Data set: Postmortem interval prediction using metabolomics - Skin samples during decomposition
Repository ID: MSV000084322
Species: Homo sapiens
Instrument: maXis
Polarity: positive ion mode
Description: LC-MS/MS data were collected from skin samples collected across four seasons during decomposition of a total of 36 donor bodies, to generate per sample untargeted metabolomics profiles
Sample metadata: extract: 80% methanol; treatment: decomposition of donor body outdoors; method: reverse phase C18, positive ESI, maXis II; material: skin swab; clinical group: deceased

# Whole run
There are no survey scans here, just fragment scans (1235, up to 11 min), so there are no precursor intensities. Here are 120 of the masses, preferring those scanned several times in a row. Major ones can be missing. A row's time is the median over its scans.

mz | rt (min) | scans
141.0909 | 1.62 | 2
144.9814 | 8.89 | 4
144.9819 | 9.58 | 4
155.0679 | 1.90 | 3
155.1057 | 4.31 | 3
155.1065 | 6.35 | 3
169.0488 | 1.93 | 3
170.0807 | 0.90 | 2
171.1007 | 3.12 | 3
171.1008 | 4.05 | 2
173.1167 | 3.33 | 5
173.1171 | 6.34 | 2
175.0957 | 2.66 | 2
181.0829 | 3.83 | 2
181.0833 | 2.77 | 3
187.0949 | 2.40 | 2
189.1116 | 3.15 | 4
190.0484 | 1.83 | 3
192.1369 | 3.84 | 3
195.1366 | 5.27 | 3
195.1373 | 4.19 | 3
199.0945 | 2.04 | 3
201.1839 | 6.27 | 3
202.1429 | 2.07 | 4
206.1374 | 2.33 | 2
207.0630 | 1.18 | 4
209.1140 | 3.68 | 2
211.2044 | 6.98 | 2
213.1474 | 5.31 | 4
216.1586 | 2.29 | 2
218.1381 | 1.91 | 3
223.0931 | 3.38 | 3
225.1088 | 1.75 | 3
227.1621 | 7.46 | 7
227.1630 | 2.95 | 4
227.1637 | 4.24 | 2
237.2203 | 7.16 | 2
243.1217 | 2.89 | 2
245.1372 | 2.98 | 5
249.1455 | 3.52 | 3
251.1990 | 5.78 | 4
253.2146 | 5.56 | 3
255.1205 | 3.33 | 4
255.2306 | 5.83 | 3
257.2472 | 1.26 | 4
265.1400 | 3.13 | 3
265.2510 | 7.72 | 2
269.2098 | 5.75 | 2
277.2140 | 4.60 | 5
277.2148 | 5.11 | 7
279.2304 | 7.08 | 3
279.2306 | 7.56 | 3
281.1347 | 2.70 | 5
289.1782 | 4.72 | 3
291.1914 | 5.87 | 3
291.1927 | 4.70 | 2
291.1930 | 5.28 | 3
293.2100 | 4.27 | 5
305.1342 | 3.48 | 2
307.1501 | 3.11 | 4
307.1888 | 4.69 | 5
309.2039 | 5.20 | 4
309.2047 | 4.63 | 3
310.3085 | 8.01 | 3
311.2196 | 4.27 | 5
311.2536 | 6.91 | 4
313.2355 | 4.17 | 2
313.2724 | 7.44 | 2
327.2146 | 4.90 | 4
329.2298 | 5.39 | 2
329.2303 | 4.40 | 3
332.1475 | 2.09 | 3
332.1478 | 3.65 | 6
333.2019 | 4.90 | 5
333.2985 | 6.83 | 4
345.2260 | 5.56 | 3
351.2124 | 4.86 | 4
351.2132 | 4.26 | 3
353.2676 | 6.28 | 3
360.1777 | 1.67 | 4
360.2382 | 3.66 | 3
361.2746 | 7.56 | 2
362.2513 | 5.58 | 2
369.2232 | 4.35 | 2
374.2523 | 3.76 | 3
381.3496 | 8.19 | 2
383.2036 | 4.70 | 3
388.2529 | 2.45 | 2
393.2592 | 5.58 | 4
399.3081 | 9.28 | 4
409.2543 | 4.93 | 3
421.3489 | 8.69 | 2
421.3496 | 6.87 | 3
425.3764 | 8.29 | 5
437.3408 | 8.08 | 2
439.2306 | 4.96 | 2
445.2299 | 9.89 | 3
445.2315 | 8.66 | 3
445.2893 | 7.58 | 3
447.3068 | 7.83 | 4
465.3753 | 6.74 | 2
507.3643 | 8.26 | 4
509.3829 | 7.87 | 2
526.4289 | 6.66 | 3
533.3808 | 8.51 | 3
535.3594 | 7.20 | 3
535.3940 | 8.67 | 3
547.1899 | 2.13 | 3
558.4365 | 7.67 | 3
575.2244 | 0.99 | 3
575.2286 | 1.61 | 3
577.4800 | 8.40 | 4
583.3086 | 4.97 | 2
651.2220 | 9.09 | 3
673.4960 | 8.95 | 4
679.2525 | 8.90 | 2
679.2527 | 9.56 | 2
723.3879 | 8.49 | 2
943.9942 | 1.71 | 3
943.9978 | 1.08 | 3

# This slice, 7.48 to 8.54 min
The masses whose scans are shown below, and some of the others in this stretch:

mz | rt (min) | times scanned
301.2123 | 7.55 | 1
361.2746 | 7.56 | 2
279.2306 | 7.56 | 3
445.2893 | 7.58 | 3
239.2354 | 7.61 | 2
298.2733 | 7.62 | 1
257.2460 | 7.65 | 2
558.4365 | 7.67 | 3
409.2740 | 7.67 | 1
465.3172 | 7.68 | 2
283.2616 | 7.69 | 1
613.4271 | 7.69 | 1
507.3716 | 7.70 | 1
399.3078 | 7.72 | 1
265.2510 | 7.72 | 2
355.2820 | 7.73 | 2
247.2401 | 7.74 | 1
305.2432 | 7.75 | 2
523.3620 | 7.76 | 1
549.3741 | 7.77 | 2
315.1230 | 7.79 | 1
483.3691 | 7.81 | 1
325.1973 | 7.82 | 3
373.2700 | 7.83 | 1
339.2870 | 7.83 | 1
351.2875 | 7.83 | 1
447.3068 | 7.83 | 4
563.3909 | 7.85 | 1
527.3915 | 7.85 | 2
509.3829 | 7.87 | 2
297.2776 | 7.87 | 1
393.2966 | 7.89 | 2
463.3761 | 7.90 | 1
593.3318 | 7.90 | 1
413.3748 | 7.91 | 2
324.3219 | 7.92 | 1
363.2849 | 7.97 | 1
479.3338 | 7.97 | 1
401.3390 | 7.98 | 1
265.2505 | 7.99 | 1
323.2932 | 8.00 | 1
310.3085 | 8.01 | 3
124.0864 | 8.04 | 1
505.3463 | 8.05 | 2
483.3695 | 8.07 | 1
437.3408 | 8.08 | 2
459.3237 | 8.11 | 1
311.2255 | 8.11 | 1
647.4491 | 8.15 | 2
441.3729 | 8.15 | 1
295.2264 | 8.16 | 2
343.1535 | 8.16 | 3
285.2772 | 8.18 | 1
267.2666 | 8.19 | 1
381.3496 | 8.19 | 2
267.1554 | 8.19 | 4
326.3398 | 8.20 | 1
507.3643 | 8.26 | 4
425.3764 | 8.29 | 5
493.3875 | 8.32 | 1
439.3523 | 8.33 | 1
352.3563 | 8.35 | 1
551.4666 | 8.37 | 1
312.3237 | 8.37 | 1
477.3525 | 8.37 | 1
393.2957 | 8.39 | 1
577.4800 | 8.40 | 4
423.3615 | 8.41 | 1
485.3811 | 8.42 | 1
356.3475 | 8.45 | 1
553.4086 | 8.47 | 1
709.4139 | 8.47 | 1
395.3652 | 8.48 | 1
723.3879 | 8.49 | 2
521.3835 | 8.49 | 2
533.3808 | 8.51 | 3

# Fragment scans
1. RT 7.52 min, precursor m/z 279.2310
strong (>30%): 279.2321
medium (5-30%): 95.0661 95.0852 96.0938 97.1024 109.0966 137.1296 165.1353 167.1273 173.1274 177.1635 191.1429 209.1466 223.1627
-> Tentative composition C18H31O2+.

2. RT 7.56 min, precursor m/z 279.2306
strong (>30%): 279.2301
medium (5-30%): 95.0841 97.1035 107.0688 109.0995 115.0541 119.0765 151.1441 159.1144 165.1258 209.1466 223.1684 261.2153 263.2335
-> Ion formula C18H31O2+; adduct and structure open.

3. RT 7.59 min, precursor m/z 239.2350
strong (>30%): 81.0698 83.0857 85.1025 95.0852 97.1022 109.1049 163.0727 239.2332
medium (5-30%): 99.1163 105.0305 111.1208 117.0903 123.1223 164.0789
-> Low-mass fragments fit 99.1163 C7H15+, 83.0857 C6H11+.

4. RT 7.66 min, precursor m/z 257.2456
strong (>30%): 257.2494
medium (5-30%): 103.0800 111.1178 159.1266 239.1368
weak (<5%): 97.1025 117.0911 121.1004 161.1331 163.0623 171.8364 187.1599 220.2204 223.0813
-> Ion formula C16H33O2+; adduct and structure open. A better scan would help confirm this.

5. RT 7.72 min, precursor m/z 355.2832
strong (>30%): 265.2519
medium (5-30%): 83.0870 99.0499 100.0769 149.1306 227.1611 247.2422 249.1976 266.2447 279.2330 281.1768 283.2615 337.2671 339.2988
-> Tentative composition C21H39O4+.
Peaks:
  m/z 83.0870 C6H11+
  m/z 247.2422 C18H31+
  m/z 265.2519 C18H33O+
  m/z 279.2330 C18H31O2+
  m/z 283.2615 C18H35O2+

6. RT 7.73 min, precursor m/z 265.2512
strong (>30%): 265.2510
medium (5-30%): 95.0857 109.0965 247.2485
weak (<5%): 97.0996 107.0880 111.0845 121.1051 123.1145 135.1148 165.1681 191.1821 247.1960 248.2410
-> Tentative composition C18H33O+.

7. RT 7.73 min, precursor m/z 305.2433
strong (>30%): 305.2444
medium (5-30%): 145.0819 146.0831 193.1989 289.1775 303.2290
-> Ion formula C18H34NaO2+; adduct and structure open. This ion alone may not settle the call.

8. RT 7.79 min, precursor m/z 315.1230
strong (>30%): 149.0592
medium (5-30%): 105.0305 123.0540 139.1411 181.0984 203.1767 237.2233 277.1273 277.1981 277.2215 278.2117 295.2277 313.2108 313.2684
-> Tentatively Diethylene glycol dibenzoate, O=C(OCCOCCOC(=O)c1ccccc1)c1ccccc1 or a related isomer (C18H18O5, [M+H]+).
Peaks:
  m/z 149.0592 C9H9O2+
Ranked candidates for C18H18O5 [M+H]+:
  Diethylene glycol dibenzoate, O=C(OCCOCCOC(=O)c1ccccc1)c1ccccc1, p=0.43
  not listed, p=0.57

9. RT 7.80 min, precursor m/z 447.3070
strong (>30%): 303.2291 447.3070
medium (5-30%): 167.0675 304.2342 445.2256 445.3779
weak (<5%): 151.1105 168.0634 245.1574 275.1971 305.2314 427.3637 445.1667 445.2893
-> Tentative composition C25H44NaO5+.
Peaks:
  m/z 167.0675 C7H12NaO3+
  m/z 447.3070 precursor

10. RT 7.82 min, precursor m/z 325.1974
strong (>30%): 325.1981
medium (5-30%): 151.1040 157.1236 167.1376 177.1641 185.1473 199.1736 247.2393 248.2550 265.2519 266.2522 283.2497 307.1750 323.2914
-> No annotation.

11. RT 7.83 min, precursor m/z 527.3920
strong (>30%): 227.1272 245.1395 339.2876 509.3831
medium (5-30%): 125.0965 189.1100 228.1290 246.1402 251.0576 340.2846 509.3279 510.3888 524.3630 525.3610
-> Tentative composition C30H55O7+.
Peaks:
  m/z 125.0965 C8H13O+
  m/z 227.1272 C12H19O4+
  m/z 245.1395 C12H21O5+
  m/z 339.2876 C21H39O3+
  m/z 509.3831 C30H53O6+

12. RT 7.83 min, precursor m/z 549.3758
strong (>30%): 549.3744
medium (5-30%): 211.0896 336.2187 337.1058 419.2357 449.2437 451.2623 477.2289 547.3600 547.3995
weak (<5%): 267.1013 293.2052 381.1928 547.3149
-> Ion formula C30H54NaO7+; adduct and structure open. This ion alone may not settle the call.

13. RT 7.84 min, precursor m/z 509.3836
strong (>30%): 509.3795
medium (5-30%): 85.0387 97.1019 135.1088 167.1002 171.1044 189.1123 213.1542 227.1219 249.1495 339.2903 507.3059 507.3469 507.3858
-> Tentative composition C30H53O6+. A better scan would help confirm this.

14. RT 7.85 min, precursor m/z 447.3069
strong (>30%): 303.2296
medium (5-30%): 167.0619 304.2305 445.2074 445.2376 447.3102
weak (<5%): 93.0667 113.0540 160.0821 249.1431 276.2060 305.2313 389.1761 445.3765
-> Tentative composition C25H44NaO5+.

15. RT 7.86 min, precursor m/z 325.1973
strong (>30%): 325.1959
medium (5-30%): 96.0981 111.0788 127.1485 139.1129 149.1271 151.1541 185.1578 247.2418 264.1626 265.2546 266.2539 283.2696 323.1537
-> Low-mass fragments fit 149.1271 C6H17N2O2+, 127.1485 C9H19+.

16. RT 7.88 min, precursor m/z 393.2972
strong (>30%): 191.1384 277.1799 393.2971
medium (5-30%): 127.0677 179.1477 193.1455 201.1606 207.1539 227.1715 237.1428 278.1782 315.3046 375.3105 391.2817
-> Tentative composition C24H41O4+. A better scan would help confirm this.

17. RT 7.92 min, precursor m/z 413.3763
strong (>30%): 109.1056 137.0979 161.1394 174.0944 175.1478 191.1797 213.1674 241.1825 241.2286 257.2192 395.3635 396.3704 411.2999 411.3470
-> Tentative composition C29H49O+. A better scan would help confirm this. Much of the strong signal is not assigned to this ion.

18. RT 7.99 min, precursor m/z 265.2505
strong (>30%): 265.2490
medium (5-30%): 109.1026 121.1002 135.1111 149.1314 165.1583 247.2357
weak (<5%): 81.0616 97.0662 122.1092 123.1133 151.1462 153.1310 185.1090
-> Not annotated.

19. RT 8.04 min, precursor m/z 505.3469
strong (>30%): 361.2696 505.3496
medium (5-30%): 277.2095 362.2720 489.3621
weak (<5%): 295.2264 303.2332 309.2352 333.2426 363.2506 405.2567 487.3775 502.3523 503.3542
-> Tentative composition C30H49O6+. This spectrum alone may not be enough to confirm it. Much of the strong signal is not assigned to this ion.

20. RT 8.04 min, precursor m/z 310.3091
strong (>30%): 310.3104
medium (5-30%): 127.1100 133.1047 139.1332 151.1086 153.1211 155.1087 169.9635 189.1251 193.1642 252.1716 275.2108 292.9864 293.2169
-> Tentative composition C20H40NO+. A better scan would help confirm this. Much of the strong signal is not assigned to this ion.

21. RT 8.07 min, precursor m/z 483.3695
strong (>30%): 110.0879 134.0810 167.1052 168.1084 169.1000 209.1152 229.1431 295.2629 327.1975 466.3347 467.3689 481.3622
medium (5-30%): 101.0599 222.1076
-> Low-mass fragments fit 134.0810 C5H12NO3+.

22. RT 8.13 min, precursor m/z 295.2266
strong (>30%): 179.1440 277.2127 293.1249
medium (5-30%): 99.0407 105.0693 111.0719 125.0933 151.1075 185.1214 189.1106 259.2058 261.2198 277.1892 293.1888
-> C18H31O3+; most likely C18H30O3 as [M+H]+. No structure assigned.

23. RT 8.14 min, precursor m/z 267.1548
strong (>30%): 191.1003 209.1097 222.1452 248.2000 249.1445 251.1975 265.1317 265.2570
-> Tentative composition C13H24NaO4+. A better scan would help confirm this.

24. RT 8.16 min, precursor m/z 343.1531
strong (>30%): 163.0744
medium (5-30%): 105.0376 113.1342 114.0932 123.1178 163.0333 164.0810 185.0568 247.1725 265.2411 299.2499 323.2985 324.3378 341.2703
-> [M+H]+ of C20H22O5, probably Di(propylene glycol) dibenzoate, CC(COCC(C)OC(=O)c1ccccc1)OC(=O)c1ccccc1.
Peaks:
  m/z 113.1342 C8H17+
  m/z 123.1178 C9H15+
  m/z 163.0744 C10H11O2+ from *CC(C)OC(=O)c1ccccc1
Ranked candidates for C20H22O5 [M+H]+:
  Di(propylene glycol) dibenzoate, CC(COCC(C)OC(=O)c1ccccc1)OC(=O)c1ccccc1, p=0.83
  2-(2-benzoyloxypropoxy)propyl benzoate, CC(COC(=O)c1ccccc1)OCC(C)OC(=O)c1ccccc1, p=0.04
  not listed, p=0.13

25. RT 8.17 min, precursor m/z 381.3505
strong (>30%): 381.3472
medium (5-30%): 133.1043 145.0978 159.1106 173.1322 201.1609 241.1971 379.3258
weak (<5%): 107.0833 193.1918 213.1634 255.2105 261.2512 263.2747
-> Tentative composition C28H45+. A better scan would help confirm this.

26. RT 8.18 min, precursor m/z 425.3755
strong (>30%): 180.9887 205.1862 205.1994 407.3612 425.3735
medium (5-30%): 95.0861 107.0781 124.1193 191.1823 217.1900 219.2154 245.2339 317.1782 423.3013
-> Tentative composition C30H49O+. A better scan would help confirm this. Much of the strong signal is not assigned to this ion.

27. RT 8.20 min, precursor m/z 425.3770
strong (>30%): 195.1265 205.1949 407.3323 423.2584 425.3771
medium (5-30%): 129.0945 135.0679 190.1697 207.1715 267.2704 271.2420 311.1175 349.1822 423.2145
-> Ion formula C30H49O+; adduct and structure open. A better scan would help confirm this. Much of the strong signal is not assigned to this ion.

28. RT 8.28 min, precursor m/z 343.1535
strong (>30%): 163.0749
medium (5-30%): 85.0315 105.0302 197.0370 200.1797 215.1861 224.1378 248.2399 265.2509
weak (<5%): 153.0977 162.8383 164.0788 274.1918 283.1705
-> [M+H]+ of C20H22O5, probably Di(propylene glycol) dibenzoate, CC(COCC(C)OC(=O)c1ccccc1)OC(=O)c1ccccc1.
Peaks:
  m/z 163.0749 C10H11O2+ from *CC(C)OC(=O)c1ccccc1
Ranked candidates for C20H22O5 [M+H]+:
  Di(propylene glycol) dibenzoate, CC(COCC(C)OC(=O)c1ccccc1)OC(=O)c1ccccc1, p=0.83
  2-(2-benzoyloxypropoxy)propyl benzoate, CC(COC(=O)c1ccccc1)OCC(C)OC(=O)c1ccccc1, p=0.05
  not listed, p=0.12

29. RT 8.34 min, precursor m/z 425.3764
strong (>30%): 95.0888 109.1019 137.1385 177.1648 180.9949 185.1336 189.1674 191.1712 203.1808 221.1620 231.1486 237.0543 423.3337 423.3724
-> Tentative composition C30H49O+. A better scan would help confirm this. Much of the strong signal is not assigned to this ion.

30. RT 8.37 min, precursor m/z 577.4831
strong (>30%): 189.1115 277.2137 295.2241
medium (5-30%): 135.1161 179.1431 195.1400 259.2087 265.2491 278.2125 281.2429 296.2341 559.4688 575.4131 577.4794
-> Tentative composition C36H65O5+.
Peaks:
  m/z 135.1161 C10H15+
  m/z 179.1431 C12H19O+
  m/z 189.1115 C9H17O4+
  m/z 195.1400 C12H19O2+
  m/z 259.2087 C18H27O+
  m/z 277.2137 C18H29O2+
  m/z 295.2241 C18H31O3+
  m/z 559.4688 C36H63O4+
  m/z 577.4794 precursor

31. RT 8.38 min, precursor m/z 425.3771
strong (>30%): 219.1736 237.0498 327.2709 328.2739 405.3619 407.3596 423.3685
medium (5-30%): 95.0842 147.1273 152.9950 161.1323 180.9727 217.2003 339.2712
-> Ion formula C30H49O+; adduct and structure open. A better scan would help confirm this. Much of the strong signal is not assigned to this ion.

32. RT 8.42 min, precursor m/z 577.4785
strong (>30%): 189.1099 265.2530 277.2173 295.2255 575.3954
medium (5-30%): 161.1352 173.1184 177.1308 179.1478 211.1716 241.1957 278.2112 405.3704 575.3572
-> Ion formula C36H65O5+; adduct and structure open. A better scan would help confirm this.
Peaks:
  m/z 173.1184 C9H17O3+
  m/z 211.1716 C13H23O2+
  m/z 241.1957 C18H25+
  m/z 265.2530 C18H33O+
  m/z 277.2173 C18H29O2+
  m/z 295.2255 C18H31O3+
  m/z 405.3704 C27H49O2+

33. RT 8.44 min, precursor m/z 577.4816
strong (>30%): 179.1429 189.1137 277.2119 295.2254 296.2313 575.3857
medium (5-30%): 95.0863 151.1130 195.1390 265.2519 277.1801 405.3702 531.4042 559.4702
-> Tentative composition C36H65O5+.
Peaks:
  m/z 95.0863 C7H11+
  m/z 151.1130 C10H15O+
  m/z 179.1429 C12H19O+
  m/z 189.1137 C9H17O4+
  m/z 195.1390 C12H19O2+
  m/z 265.2519 C18H33O+
  m/z 277.1801 C17H25O3+
  m/z 295.2254 C18H31O3+
  m/z 405.3702 C27H49O2+
  m/z 559.4702 C36H63O4+

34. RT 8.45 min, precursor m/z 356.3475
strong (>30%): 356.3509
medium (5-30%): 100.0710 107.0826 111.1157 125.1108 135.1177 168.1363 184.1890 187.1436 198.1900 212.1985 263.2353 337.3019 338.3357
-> Tentative composition C22H46NO2+. A better scan would help confirm this.

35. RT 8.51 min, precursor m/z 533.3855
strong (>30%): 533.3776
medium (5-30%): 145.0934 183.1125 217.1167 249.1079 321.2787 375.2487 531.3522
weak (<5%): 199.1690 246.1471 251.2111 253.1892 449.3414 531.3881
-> Tentative composition C30H54NaO6+. This ion alone may not settle the call.

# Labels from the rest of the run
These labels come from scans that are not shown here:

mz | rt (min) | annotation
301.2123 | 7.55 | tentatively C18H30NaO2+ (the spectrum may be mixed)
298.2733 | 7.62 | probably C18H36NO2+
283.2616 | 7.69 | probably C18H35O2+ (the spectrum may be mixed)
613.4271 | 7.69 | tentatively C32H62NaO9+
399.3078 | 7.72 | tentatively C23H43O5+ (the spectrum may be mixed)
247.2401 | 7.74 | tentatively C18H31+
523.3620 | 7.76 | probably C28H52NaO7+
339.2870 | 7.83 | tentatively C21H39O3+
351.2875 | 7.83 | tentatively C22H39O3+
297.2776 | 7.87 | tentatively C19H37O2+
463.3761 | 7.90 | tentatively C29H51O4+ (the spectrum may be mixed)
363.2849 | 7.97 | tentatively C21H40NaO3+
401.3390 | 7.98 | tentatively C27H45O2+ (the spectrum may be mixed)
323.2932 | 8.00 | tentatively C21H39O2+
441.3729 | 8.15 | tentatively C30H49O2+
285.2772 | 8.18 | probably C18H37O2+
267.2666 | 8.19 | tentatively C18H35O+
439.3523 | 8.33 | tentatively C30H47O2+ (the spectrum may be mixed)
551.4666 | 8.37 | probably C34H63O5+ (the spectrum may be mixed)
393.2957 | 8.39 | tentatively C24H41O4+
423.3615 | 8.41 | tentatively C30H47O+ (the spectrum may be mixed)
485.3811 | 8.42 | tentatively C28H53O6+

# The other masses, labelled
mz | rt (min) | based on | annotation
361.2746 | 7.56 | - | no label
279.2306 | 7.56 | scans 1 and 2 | tentatively C18H31O2+
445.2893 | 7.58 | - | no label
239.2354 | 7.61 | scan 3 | no label
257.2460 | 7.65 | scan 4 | probably C16H33O2+
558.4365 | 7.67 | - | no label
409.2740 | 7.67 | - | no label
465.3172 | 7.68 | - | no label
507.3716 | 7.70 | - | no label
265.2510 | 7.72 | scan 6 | tentatively C18H33O+
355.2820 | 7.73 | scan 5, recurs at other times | tentatively C21H39O4+ (perhaps background, or a peak's tail)
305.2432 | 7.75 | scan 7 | probably C18H34NaO2+
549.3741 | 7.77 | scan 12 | probably C30H54NaO7+
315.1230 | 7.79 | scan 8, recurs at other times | tentatively Diethylene glycol dibenzoate or an isomer, C18H18O5 [M+H]+, usually a lab contaminant (perhaps background, or a peak's tail)
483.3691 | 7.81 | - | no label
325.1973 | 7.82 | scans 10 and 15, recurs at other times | no label (perhaps background, or a peak's tail)
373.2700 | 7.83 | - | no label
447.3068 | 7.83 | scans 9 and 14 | tentatively C25H44NaO5+
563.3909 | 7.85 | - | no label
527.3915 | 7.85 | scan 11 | tentatively C30H55O7+
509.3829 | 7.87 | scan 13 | tentatively C30H53O6+
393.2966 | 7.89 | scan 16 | tentatively C24H41O4+
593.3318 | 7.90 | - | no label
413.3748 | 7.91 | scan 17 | tentatively C29H49O+ (the spectrum may be mixed)
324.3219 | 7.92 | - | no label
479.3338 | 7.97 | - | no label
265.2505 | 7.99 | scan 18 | no label
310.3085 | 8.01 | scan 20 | tentatively C20H40NO+ (the spectrum may be mixed)
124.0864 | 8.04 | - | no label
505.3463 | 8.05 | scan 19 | tentatively C30H49O6+ (the spectrum may be mixed)
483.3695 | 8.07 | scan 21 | no label
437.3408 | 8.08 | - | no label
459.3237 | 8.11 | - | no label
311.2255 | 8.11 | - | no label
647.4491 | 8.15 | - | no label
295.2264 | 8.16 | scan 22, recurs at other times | probably C18H30O3 [M+H]+ (perhaps background, or a peak's tail)
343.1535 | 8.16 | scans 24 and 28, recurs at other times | likely Di(propylene glycol) dibenzoate, C20H22O5 [M+H]+, usually a lab contaminant (perhaps background, or a peak's tail)
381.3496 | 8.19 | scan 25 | tentatively C28H45+
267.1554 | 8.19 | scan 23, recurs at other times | tentatively C13H24NaO4+ (perhaps background, or a peak's tail)
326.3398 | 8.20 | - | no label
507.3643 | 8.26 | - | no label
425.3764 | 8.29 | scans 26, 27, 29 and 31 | tentatively C30H49O+ (the spectrum may be mixed)
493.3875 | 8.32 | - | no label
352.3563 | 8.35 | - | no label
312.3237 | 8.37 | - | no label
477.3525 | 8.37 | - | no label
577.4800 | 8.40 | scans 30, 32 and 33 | tentatively C36H65O5+
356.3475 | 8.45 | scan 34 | tentatively C22H46NO2+
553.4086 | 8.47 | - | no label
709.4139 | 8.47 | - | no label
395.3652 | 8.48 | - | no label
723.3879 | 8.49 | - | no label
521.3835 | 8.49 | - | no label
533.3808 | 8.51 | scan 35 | tentatively C30H54NaO6+